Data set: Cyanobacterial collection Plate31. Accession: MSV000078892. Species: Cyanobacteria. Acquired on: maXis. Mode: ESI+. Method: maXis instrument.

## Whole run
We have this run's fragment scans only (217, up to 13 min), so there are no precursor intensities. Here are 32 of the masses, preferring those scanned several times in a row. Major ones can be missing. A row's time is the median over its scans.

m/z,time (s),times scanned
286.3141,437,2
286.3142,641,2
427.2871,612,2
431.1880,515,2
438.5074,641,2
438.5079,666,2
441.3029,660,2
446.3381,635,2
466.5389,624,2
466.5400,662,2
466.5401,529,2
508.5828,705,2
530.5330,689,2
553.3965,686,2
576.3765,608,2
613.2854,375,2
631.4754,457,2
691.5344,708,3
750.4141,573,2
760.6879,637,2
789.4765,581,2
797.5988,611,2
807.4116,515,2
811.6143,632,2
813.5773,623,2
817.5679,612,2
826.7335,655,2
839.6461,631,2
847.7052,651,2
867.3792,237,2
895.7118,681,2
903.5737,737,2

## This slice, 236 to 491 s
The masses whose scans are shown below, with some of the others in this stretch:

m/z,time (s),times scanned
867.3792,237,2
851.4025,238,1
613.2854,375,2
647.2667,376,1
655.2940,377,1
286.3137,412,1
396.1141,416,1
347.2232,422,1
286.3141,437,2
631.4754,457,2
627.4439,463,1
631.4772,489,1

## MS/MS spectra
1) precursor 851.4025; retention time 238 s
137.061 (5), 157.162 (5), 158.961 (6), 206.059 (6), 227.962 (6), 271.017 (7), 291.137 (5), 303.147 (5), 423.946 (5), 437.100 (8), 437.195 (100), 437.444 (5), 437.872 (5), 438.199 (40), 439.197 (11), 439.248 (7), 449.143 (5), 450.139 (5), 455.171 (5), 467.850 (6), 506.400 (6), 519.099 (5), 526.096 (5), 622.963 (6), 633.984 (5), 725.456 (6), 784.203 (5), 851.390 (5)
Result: Best ion formula, uncertain: C48H60NaO12+. This scan alone may not settle the call. Confidence 0.73.
Peak assignments:
m/z 137.061 C8H9O2+
m/z 851.390 precursor

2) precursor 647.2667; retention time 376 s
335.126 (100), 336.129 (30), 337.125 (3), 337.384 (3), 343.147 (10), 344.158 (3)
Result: Best ion formula, uncertain: C38H40NaO8+. Confidence 0.57.

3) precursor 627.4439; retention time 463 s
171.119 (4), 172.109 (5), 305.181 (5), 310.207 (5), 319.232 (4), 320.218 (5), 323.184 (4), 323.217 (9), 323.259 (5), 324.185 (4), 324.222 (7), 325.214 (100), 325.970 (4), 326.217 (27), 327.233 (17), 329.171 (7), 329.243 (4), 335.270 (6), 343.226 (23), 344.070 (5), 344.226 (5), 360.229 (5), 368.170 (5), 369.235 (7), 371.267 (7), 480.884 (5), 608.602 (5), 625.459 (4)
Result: Best ion formula, uncertain: C40H60NaO4+. This scan alone may not settle the call. Confidence 0.62.
Peak assignments:
m/z 323.217 C17H32NaO4+
m/z 323.259 C20H35O3+
m/z 327.233 C22H31O2+
m/z 329.171 C18H26NaO4+
m/z 329.243 C20H34NaO2+

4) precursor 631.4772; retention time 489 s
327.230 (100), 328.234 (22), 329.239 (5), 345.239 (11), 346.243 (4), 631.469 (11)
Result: Best ion formula, uncertain: C40H64NaO4+. Confidence 0.72.

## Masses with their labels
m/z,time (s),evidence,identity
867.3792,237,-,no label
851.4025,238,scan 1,tentatively C48H60NaO12+
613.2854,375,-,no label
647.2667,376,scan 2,tentatively C38H40NaO8+
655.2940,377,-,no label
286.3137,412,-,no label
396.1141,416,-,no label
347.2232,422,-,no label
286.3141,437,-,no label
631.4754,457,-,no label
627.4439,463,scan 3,tentatively C40H60NaO4+
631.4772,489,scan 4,tentatively C40H64NaO4+